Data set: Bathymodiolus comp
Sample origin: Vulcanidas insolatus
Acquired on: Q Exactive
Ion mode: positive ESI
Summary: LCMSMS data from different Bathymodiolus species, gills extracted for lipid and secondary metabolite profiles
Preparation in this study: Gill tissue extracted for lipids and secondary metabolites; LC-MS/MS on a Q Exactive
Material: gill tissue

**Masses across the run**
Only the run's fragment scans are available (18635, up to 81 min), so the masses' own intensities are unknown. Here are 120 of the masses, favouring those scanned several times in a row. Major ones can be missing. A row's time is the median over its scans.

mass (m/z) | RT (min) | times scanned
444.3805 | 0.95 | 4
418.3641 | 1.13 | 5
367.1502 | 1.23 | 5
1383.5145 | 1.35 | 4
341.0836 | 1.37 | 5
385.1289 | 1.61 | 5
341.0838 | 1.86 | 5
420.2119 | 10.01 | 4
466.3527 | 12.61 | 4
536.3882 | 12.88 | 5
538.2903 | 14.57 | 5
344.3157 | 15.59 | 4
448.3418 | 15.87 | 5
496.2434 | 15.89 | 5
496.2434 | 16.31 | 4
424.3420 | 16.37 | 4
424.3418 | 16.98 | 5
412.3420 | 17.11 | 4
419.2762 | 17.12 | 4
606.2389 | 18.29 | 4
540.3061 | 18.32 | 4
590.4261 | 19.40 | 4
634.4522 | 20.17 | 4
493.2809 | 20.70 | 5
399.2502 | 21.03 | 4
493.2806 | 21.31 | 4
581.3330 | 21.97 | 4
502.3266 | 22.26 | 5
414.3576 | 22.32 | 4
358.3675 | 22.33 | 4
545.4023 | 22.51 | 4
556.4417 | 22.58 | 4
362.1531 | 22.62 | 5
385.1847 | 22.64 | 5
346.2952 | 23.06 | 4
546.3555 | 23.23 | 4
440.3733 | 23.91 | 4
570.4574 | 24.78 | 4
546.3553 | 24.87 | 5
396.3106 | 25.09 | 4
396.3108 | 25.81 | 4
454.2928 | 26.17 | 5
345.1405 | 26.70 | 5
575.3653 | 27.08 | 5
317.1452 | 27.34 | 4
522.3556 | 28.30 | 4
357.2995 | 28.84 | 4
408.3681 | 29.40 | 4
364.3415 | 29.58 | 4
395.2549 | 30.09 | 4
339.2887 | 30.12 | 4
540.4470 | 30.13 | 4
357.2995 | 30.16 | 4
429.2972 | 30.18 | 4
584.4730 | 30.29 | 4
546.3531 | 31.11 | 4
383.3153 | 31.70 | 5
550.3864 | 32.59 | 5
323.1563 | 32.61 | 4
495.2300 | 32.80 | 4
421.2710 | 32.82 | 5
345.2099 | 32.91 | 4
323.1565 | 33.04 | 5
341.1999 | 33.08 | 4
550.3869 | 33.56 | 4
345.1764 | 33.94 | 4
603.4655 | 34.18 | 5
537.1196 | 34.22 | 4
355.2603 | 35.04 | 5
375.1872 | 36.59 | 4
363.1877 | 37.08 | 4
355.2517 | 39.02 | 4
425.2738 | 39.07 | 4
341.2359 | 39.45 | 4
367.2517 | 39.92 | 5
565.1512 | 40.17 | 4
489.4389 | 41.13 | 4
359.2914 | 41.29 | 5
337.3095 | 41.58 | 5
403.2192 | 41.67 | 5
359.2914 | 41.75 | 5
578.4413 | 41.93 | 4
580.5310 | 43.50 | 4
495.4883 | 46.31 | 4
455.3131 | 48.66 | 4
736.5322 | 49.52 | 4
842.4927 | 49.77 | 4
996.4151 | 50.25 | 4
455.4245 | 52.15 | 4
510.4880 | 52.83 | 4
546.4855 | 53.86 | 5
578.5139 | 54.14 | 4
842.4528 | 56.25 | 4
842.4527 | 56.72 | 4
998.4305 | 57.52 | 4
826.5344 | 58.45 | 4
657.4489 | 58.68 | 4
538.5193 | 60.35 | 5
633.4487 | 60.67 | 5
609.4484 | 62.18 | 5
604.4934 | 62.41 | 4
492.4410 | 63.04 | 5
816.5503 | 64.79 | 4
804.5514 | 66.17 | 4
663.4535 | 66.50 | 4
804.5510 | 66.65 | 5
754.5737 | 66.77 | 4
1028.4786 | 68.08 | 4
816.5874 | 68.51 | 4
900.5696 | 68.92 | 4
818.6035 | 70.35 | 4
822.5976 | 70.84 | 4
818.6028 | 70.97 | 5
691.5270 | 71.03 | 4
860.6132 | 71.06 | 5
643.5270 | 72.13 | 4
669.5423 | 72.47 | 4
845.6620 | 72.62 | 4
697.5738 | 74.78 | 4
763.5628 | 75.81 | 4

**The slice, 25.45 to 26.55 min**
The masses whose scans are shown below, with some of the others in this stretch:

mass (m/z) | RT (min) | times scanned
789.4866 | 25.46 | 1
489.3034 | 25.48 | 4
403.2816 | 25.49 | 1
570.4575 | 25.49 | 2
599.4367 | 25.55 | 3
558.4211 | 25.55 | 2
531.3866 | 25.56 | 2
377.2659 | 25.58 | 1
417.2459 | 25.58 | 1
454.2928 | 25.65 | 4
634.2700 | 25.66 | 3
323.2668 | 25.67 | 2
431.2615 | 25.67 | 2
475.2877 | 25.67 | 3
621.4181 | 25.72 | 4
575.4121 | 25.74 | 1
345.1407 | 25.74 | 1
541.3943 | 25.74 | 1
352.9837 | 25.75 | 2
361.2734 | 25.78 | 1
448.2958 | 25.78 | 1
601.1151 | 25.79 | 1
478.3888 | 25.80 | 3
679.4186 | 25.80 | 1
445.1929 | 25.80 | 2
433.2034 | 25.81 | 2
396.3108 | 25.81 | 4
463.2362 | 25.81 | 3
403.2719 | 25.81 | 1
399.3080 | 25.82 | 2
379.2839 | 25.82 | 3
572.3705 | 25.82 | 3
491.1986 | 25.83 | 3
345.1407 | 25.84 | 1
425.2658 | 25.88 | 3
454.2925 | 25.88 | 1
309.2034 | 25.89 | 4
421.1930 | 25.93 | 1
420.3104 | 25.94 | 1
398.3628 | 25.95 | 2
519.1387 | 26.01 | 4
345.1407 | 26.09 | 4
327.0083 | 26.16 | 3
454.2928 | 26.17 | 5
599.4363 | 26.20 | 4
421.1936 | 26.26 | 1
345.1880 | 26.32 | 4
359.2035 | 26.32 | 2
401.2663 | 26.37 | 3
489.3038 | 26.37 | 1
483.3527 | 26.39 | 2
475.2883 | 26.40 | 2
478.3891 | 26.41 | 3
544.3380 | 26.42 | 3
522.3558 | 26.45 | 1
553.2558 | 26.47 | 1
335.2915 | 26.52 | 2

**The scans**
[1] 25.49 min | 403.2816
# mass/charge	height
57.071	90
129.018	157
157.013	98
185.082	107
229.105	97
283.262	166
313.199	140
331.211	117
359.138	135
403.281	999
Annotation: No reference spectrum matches. No formula scored well. By mass alone: 57.071 C4H9+.

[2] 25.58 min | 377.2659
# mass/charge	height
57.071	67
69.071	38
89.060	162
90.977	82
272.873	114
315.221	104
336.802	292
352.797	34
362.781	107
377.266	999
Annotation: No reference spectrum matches. No formula scored well. By mass alone: 89.060 C4H9O2+, 69.071 C5H9+. Commonly read as 89.060 (polyethylene glycol unit), though other structures fit.

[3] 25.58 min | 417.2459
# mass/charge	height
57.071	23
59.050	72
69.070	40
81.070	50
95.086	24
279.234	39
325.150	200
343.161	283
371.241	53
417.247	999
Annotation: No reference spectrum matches. No formula scored well. Losses from the precursor: CH2O2 to 371.241. By mass alone: 95.086 C7H11+, 81.070 C6H9+, 69.070 C5H9+, 57.071 C4H9+.

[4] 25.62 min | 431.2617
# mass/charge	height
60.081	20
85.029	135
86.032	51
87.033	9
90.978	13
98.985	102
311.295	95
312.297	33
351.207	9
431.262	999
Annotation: Best ion formula, uncertain: C20H40NaO8+. Another ion of the same compound would help confirm this. Estimated probability 0.85.
Peak formulas, by exact mass: m/z 85.029 C4H5O2+; m/z 431.262 C20H40NaO8+ (precursor)

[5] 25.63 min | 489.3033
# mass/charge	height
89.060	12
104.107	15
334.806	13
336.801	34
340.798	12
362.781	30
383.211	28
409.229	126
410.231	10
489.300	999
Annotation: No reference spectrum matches. No formula scored well. By mass alone: 104.107 C5H14NO+, 89.060 C4H9O2+.

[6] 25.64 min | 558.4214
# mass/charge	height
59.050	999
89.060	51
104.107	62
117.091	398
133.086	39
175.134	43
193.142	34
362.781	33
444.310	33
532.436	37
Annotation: [M+NH4]+ of C27H56O10; best candidate, uncertain: PPG (9), CC(O)COC(C)COC(C)COC(C)COC(C)COC(C)COC(C)COC(C)COC(C)CO. Estimated probability 0.57. Class: Organooxygen compounds.
Peak formulas, by exact mass: m/z 59.050 C3H7O+; m/z 89.060 C4H9O2+; m/z 117.091 C6H13O2+; m/z 175.134 C9H19O3+
Possible structures for C27H56O10 [M+NH4]+ (probability): PPG (9), CC(O)COC(C)COC(C)COC(C)COC(C)COC(C)COC(C)COC(C)COC(C)CO (57%); something else (43%)

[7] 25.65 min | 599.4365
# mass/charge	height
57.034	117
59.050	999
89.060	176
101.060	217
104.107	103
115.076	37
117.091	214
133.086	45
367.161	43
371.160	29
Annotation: [M+H]+ of C30H62O11; a weak lead is CC(O)COC(C)COC(C)COC(C)COC(C)COCC(C)OCC(C)OCC(C)OCC(C)OCC(C)O or something close to it. Estimated probability 0.52. Class: Organooxygen compounds.
Peak formulas, by exact mass: m/z 57.034 C3H5O+; m/z 59.050 C3H7O+; m/z 89.060 C4H9O2+; m/z 101.060 C5H9O2+; m/z 117.091 C6H13O2+; m/z 133.086 C6H13O3+

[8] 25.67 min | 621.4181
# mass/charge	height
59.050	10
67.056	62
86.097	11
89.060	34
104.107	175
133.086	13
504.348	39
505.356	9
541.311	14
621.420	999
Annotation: Composition C30H62NaO11+; not identified further. Another ion of the same compound would help confirm this.

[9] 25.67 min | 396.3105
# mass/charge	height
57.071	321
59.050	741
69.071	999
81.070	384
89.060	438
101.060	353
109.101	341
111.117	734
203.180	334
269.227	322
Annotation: Ion C23H42NO4+, likely [M+NH4]+ of C23H38O4; structure open. Estimated probability 0.98.
Peak formulas, by exact mass: m/z 57.071 C4H9+; m/z 59.050 C3H7O+; m/z 69.071 C5H9+; m/z 81.070 C6H9+; m/z 101.060 C5H9O2+; m/z 109.101 C8H13+; m/z 111.117 C8H15+; m/z 203.180 C15H23+; m/z 269.227 C20H29+

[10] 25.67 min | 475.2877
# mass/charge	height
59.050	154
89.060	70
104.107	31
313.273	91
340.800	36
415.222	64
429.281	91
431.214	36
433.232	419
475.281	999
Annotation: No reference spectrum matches. No formula scored well. By mass alone: 104.107 C5H14NO+, 89.060 C4H9O2+. Commonly read as 89.060 (polyethylene glycol unit), though other structures fit.

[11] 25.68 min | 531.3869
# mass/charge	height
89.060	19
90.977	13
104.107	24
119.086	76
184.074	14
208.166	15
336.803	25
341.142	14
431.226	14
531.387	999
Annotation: Best ion formula, uncertain: C27H56NaO8+. A better scan would help confirm this.

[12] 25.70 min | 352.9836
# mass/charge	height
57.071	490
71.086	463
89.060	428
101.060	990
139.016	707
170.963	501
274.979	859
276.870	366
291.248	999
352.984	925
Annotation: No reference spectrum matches. No formula scored well. By mass alone: 101.060 C5H9O2+, 89.060 C4H9O2+, 71.086 C5H11+. Commonly read as 89.060 (polyethylene glycol unit), though other structures fit.

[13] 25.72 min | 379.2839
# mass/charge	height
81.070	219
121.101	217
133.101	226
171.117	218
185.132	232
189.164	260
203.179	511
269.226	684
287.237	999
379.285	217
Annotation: Composition C23H39O4+; not identified further. Estimated probability 1.00.
Peak formulas, by exact mass: m/z 81.070 C6H9+; m/z 121.101 C9H13+; m/z 133.101 C10H13+; m/z 171.117 C13H15+; m/z 185.132 C14H17+; m/z 189.164 C14H21+; m/z 203.179 C15H23+; m/z 379.285 C23H39O4+ (precursor)

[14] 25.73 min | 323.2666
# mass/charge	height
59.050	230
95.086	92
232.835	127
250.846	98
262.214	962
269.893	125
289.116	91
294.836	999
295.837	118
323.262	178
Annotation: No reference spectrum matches. No formula scored well. By mass alone: 95.086 C7H11+.

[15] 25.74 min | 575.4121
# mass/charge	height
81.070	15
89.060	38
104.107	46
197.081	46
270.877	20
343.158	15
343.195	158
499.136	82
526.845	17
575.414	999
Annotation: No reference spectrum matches. No formula scored well. By mass alone: 104.107 C5H14NO+, 89.060 C4H9O2+, 81.070 C6H9+. Commonly read as 104.107 (choline), 89.060 (polyethylene glycol unit), though other structures fit.

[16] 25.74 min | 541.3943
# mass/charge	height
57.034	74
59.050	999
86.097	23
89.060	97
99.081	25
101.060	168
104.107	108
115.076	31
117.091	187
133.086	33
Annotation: [M+H]+ of C27H56O10; best candidate, uncertain: PPG (9), CC(O)COC(C)COC(C)COC(C)COC(C)COC(C)COC(C)COC(C)COC(C)CO. Estimated probability 0.62. Class: Organooxygen compounds.
Peak formulas, by exact mass: m/z 57.034 C3H5O+; m/z 59.050 C3H7O+; m/z 89.060 C4H9O2+; m/z 101.060 C5H9O2+; m/z 117.091 C6H13O2+
Possible structures for C27H56O10 [M+H]+ (probability): PPG (9), CC(O)COC(C)COC(C)COC(C)COC(C)COC(C)COC(C)COC(C)COC(C)CO (62%); something else (38%)

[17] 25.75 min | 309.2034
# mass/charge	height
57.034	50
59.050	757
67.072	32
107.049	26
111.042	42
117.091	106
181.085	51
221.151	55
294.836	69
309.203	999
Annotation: [M+Na]+ of C16H30O4; best candidate, uncertain: 2,2,4-Trimethyl-1,3-pentadienol diisobutyrate, CC(C)C(=O)OCC(C)(C)C(OC(=O)C(C)C)C(C)C. Estimated probability 0.52.
Peak formulas, by exact mass: m/z 57.034 C3H5O+; m/z 59.050 C3H7O+; m/z 111.042 C4H8NaO2+; m/z 117.091 C6H13O2+; m/z 221.151 C12H22NaO2+ (loss of C4H8O2); m/z 309.203 C16H30NaO4+ (precursor)
Possible structures for C16H30O4 [M+Na]+ (probability): 2,2,4-Trimethyl-1,3-pentadienol diisobutyrate, CC(C)C(=O)OCC(C)(C)C(OC(=O)C(C)C)C(C)C (52%); something else (48%)

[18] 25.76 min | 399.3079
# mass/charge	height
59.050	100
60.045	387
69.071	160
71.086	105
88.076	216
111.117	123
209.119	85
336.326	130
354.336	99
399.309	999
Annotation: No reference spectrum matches. No formula scored well. By mass alone: 111.117 C8H15+, 88.076 C4H10NO+, 71.086 C5H11+, 69.071 C5H9+.

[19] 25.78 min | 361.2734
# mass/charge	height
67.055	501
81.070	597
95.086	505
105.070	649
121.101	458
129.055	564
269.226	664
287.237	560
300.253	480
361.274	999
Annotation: Composition C23H37O3+; not identified further. Estimated probability 1.00.
Peak formulas, by exact mass: m/z 67.055 C5H7+; m/z 81.070 C6H9+; m/z 95.086 C7H11+; m/z 105.070 C8H9+; m/z 121.101 C9H13+; m/z 129.055 C6H9O3+; m/z 361.274 C23H37O3+ (precursor)

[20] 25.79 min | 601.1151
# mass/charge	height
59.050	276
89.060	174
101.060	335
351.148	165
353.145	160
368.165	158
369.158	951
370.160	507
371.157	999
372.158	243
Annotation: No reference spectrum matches. No formula scored well. By mass alone: 101.060 C5H9O2+, 89.060 C4H9O2+. Commonly read as 89.060 (polyethylene glycol unit), though other structures fit.

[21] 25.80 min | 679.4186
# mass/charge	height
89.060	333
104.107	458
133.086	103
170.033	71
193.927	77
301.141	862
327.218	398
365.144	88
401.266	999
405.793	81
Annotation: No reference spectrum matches. No formula scored well. By mass alone: 133.086 C6H13O3+, 104.107 C5H14NO+, 89.060 C4H9O2+. Commonly read as 104.107 (choline), 89.060 (polyethylene glycol unit), though other structures fit.

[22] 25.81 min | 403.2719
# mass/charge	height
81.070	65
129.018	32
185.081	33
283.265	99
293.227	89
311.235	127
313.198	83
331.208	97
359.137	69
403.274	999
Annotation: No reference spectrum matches. No formula scored well. By mass alone: 129.018 C5H5O4+, 81.070 C6H9+.

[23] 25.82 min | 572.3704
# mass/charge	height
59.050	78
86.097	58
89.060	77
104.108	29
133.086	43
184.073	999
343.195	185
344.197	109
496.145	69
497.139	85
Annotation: [M+H]+ of LPC 22:4, C30H54NO7P (rule-based lipid annotation).
Peak formulas, by exact mass: m/z 59.050 C3H7O+; m/z 86.097 C5H12N+; m/z 184.073 C5H15NO4P+

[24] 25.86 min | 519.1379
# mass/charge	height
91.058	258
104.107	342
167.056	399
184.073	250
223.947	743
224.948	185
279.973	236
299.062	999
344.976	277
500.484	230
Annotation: Reads as siloxane background ion. A better scan would help confirm this. Estimated probability 0.93.

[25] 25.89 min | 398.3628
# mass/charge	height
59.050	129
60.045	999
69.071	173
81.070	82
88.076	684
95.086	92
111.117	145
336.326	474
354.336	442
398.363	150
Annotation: Composition C24H48NO3+; not identified further. Estimated probability 0.99.
Peak formulas, by exact mass: m/z 59.050 C3H7O+; m/z 60.045 C2H6NO+; m/z 69.071 C5H9+; m/z 81.070 C6H9+; m/z 88.076 C4H10NO+; m/z 95.086 C7H11+; m/z 111.117 C8H15+; m/z 398.363 C24H48NO3+ (precursor)

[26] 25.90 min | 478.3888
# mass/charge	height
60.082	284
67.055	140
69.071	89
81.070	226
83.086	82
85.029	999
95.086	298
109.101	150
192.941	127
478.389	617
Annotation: Composition C29H52NO4+; not identified further. Estimated probability 1.00. Class: Fatty Acyls.
Peak formulas, by exact mass: m/z 60.082 C3H10N+; m/z 67.055 C5H7+; m/z 69.071 C5H9+; m/z 81.070 C6H9+; m/z 83.086 C6H11+; m/z 85.029 C4H5O2+; m/z 95.086 C7H11+; m/z 109.101 C8H13+; m/z 478.389 C29H52NO4+ (precursor)

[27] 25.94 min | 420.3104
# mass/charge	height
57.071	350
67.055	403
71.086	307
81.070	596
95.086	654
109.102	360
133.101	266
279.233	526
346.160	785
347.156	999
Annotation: Best ion formula, uncertain: C25H42NO4+. Estimated probability 0.83.
Peak formulas, by exact mass: m/z 57.071 C4H9+; m/z 67.055 C5H7+; m/z 71.086 C5H11+; m/z 81.070 C6H9+; m/z 95.086 C7H11+; m/z 109.102 C8H13+; m/z 133.101 C10H13+; m/z 279.233 C18H31O2+

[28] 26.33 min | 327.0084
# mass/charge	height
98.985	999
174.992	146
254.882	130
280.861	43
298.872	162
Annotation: Best ion formula, uncertain: C9H19Cl3O4P+. Estimated probability 0.66. Class: Organic phosphoric acids and derivatives.
Possible structures for C9H18Cl3O4P [M+H]+ (probability): Tris(1-chloro-2-propyl)phosphate, CC(CCl)OP(=O)(OC(C)CCl)OC(C)CCl (22%); something else (78%)

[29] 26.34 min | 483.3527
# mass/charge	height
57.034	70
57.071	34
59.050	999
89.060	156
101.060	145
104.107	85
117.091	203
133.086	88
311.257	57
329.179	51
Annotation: [M+H]+ of C24H50O9; probably PPG (8), CC(O)COC(C)COC(C)COC(C)COC(C)COC(C)COC(C)COC(C)CO or a near isomer. Estimated probability 0.90. Class: Organooxygen compounds.
Peak formulas, by exact mass: m/z 57.034 C3H5O+; m/z 59.050 C3H7O+; m/z 89.060 C4H9O2+; m/z 101.060 C5H9O2+; m/z 117.091 C6H13O2+; m/z 133.086 C6H13O3+
Possible structures for C24H50O9 [M+H]+ (probability): PPG (8), CC(O)COC(C)COC(C)COC(C)COC(C)COC(C)COC(C)COC(C)CO (25%); CC(O)COC(C)COC(C)COC(C)COCC(C)OCC(C)OCC(C)OCC(C)O (12%); something else (63%)

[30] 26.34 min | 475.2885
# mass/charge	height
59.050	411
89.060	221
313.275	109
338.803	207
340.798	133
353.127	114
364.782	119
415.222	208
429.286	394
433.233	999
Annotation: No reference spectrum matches. No formula scored well. Losses from the precursor: CH2O2 to 429.286. By mass alone: 89.060 C4H9O2+. Commonly read as 89.060 (polyethylene glycol unit), though other structures fit.

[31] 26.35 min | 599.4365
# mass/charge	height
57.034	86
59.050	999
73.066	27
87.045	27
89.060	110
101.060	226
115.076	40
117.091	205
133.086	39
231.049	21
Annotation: [M+H]+ of C30H62O11; a weak lead is CC(O)COC(C)COC(C)COC(C)COC(C)COCC(C)OCC(C)OCC(C)OCC(C)OCC(C)O or something close to it. Estimated probability 0.52. Class: Organooxygen compounds.
Peak formulas, by exact mass: m/z 57.034 C3H5O+; m/z 59.050 C3H7O+; m/z 89.060 C4H9O2+; m/z 101.060 C5H9O2+; m/z 117.091 C6H13O2+

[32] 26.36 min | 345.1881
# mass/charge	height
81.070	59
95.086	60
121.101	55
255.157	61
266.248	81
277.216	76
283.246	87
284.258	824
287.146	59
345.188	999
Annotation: Best ion formula, uncertain: C15H30NaO7+. This spectrum alone may not be enough to confirm it.

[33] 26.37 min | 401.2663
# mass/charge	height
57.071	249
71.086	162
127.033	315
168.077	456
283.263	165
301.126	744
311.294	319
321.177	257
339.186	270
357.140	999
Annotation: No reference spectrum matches. No formula scored well. By mass alone: 168.077 C7H10N3O2+, 71.086 C5H11+, 57.071 C4H9+.

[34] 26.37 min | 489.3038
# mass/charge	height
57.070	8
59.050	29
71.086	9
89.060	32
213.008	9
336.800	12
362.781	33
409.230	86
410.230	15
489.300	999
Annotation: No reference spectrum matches. No formula scored well. By mass alone: 89.060 C4H9O2+, 71.086 C5H11+, 59.050 C3H7O+, 57.070 C4H9+. Commonly read as 89.060 (polyethylene glycol unit), though other structures fit.

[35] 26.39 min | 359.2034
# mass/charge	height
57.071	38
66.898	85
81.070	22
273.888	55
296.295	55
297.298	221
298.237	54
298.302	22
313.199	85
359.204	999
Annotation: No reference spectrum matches. No formula scored well. Losses from the precursor: CH2O2 to 313.199. By mass alone: 81.070 C6H9+, 57.071 C4H9+.

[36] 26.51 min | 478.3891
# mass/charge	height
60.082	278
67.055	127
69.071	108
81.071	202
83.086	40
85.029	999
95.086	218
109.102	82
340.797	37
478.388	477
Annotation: Composition C29H52NO4+; not identified further. Estimated probability 1.00.
Peak formulas, by exact mass: m/z 60.082 C3H10N+; m/z 67.055 C5H7+; m/z 69.071 C5H9+; m/z 81.071 C6H9+; m/z 83.086 C6H11+; m/z 85.029 C4H5O2+; m/z 95.086 C7H11+; m/z 109.102 C8H13+; m/z 478.388 C29H52NO4+ (precursor)

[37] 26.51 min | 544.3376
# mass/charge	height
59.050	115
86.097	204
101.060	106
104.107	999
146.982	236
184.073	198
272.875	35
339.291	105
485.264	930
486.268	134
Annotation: Ion C26H52NNaO7P+, likely [M+Na]+ of C26H52NO7P; structure open. Estimated probability 0.97. Class: Glycerophospholipids.
Peak formulas, by exact mass: m/z 59.050 C3H7O+; m/z 86.097 C5H12N+; m/z 101.060 C5H9O2+; m/z 104.107 C5H14NO+; m/z 146.982 C2H5NaO4P+; m/z 339.291 C21H39O3+

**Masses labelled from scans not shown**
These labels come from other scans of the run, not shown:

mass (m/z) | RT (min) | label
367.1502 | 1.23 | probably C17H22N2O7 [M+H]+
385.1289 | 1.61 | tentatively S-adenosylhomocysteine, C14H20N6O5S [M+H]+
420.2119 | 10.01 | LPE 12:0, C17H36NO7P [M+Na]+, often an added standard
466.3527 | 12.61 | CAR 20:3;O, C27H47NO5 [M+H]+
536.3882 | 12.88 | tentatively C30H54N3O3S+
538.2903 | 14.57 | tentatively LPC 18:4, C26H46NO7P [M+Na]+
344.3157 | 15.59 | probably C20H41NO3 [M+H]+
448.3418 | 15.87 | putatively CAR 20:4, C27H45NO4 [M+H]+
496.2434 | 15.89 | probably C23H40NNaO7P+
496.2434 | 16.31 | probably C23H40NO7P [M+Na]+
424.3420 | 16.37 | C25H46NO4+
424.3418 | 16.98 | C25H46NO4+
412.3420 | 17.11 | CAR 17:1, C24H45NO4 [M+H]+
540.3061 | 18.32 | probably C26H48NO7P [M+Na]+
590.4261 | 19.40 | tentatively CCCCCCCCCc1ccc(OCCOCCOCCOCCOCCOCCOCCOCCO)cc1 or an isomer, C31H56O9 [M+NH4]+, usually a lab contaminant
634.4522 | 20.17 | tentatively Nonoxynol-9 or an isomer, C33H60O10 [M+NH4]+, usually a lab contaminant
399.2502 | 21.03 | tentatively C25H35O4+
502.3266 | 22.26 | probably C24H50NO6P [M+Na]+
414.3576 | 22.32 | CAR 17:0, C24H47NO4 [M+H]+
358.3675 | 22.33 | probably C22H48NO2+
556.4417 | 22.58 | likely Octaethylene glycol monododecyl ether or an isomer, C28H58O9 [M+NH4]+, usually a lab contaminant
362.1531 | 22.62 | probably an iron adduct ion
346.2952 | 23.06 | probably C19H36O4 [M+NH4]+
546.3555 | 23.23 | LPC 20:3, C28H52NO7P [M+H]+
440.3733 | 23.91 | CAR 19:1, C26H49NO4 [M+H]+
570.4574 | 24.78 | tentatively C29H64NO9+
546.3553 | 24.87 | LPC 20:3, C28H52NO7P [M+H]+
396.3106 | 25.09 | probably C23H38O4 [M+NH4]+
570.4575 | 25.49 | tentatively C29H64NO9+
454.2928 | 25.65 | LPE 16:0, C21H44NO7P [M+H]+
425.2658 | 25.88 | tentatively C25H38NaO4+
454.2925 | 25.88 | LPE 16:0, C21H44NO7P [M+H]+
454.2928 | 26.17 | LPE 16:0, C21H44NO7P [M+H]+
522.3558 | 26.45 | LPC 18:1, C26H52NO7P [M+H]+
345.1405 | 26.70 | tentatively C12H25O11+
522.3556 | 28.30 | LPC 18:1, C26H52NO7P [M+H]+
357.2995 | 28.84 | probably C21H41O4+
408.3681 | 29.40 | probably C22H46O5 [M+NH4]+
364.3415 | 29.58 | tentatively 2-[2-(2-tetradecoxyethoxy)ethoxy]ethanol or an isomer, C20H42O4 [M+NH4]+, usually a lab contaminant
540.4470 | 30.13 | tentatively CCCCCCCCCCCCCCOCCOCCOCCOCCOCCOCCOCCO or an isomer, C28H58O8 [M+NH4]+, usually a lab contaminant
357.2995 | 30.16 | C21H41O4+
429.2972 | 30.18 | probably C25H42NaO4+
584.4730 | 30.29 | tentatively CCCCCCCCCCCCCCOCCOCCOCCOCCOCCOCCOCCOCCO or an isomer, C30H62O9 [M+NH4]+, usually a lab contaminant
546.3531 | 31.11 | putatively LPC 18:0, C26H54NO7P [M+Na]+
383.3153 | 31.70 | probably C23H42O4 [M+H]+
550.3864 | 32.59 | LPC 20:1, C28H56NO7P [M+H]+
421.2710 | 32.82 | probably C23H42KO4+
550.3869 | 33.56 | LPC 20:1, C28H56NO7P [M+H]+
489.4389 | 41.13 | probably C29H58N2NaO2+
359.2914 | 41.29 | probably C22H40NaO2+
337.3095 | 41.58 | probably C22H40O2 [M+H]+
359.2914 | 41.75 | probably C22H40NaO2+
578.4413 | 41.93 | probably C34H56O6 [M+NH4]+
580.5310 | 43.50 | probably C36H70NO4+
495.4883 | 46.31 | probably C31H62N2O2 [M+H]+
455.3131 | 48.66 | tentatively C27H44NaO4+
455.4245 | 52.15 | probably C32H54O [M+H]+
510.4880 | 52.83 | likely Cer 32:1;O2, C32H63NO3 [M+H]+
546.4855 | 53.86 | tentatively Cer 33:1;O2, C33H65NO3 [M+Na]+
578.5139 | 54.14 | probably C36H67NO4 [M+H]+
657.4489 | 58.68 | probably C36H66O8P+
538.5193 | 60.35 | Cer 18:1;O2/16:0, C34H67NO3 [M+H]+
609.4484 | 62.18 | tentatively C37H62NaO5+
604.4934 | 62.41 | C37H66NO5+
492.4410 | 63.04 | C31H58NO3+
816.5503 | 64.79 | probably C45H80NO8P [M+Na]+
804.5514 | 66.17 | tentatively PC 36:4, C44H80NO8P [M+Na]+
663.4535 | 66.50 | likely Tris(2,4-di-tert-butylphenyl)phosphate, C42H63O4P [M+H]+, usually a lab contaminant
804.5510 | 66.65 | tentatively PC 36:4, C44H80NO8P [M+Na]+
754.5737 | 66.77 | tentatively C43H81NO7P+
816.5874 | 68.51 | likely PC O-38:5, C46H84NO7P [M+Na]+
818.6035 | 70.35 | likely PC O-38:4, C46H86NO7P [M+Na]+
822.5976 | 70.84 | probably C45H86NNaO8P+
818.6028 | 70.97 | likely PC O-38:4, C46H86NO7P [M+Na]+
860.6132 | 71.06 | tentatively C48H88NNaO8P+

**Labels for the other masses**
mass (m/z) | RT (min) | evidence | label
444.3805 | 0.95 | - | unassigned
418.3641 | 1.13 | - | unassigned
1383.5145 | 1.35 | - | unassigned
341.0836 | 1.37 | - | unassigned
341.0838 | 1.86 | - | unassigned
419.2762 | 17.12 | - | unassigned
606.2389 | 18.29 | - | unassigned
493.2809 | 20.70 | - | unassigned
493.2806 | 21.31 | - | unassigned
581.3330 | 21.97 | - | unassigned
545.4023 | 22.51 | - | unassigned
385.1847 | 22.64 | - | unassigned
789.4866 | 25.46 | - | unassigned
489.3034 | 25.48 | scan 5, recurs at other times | unassigned (perhaps background, or a peak's tail)
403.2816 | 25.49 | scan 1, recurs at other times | unassigned (perhaps background, or a peak's tail)
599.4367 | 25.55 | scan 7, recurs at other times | tentatively CC(O)COC(C)COC(C)COC(C)COC(C)COCC(C)OCC(C)OCC(C)OCC(C)OCC(C)O or an isomer, C30H62O11 [M+H]+, usually a lab contaminant (perhaps background, or a peak's tail)
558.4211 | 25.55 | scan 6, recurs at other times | tentatively PPG (9), C27H56O10 [M+NH4]+, usually a lab contaminant (perhaps background, or a peak's tail)
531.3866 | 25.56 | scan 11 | tentatively C27H56NaO8+
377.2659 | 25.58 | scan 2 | unassigned
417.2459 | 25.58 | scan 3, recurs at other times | unassigned (perhaps background, or a peak's tail)
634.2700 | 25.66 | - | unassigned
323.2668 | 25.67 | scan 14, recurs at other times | unassigned (perhaps background, or a peak's tail)
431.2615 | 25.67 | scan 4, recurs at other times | tentatively C20H40NaO8+ (perhaps background, or a peak's tail)
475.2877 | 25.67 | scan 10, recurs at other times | unassigned (perhaps background, or a peak's tail)
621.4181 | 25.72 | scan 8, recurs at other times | probably C30H62NaO11+ (perhaps background, or a peak's tail)
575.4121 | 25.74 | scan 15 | unassigned
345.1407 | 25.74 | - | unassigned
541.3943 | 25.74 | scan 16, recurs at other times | tentatively PPG (9), C27H56O10 [M+H]+, usually a lab contaminant (perhaps background, or a peak's tail)
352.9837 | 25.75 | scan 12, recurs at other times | unassigned (perhaps background, or a peak's tail)
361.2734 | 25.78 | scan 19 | C23H37O3+
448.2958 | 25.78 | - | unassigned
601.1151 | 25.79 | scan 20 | unassigned
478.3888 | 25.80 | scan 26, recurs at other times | C29H52NO4+ (perhaps background, or a peak's tail)
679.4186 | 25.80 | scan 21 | unassigned
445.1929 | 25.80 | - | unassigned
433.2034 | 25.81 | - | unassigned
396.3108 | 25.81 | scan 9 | probably C23H38O4 [M+NH4]+
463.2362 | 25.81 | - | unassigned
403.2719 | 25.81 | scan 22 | unassigned
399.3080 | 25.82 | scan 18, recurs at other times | unassigned (perhaps background, or a peak's tail)
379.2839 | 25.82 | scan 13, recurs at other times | C23H39O4+ (perhaps background, or a peak's tail)
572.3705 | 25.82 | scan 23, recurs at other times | LPC 22:4, C30H54NO7P [M+H]+ (perhaps background, or a peak's tail)
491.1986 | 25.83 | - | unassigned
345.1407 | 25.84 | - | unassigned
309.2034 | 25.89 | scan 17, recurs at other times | tentatively 2,2,4-Trimethyl-1,3-pentadienol diisobutyrate, C16H30O4 [M+Na]+, usually a lab contaminant (perhaps background, or a peak's tail)
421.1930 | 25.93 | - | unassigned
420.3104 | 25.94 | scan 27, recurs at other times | tentatively C25H42NO4+ (perhaps background, or a peak's tail)
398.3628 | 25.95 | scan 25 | C24H48NO3+
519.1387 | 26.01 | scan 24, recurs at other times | probably a siloxane background ion (perhaps background, or a peak's tail)
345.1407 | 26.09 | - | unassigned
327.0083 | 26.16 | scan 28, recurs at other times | tentatively C9H19Cl3O4P+ (perhaps background, or a peak's tail)
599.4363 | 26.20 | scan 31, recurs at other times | tentatively CC(O)COC(C)COC(C)COC(C)COC(C)COCC(C)OCC(C)OCC(C)OCC(C)OCC(C)O or an isomer, C30H62O11 [M+H]+, usually a lab contaminant (perhaps background, or a peak's tail)
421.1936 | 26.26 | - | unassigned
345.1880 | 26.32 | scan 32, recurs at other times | tentatively C15H30NaO7+ (perhaps background, or a peak's tail)
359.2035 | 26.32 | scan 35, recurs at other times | unassigned (perhaps background, or a peak's tail)
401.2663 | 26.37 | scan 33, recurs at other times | unassigned (perhaps background, or a peak's tail)
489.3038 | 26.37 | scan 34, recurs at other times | unassigned (perhaps background, or a peak's tail)
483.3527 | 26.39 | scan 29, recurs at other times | likely PPG (8) or an isomer, C24H50O9 [M+H]+, usually a lab contaminant (perhaps background, or a peak's tail)
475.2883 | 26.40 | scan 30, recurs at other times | unassigned (perhaps background, or a peak's tail)
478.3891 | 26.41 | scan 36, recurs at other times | C29H52NO4+ (perhaps background, or a peak's tail)
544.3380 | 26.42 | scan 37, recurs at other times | probably C26H52NO7P [M+Na]+ (perhaps background, or a peak's tail)
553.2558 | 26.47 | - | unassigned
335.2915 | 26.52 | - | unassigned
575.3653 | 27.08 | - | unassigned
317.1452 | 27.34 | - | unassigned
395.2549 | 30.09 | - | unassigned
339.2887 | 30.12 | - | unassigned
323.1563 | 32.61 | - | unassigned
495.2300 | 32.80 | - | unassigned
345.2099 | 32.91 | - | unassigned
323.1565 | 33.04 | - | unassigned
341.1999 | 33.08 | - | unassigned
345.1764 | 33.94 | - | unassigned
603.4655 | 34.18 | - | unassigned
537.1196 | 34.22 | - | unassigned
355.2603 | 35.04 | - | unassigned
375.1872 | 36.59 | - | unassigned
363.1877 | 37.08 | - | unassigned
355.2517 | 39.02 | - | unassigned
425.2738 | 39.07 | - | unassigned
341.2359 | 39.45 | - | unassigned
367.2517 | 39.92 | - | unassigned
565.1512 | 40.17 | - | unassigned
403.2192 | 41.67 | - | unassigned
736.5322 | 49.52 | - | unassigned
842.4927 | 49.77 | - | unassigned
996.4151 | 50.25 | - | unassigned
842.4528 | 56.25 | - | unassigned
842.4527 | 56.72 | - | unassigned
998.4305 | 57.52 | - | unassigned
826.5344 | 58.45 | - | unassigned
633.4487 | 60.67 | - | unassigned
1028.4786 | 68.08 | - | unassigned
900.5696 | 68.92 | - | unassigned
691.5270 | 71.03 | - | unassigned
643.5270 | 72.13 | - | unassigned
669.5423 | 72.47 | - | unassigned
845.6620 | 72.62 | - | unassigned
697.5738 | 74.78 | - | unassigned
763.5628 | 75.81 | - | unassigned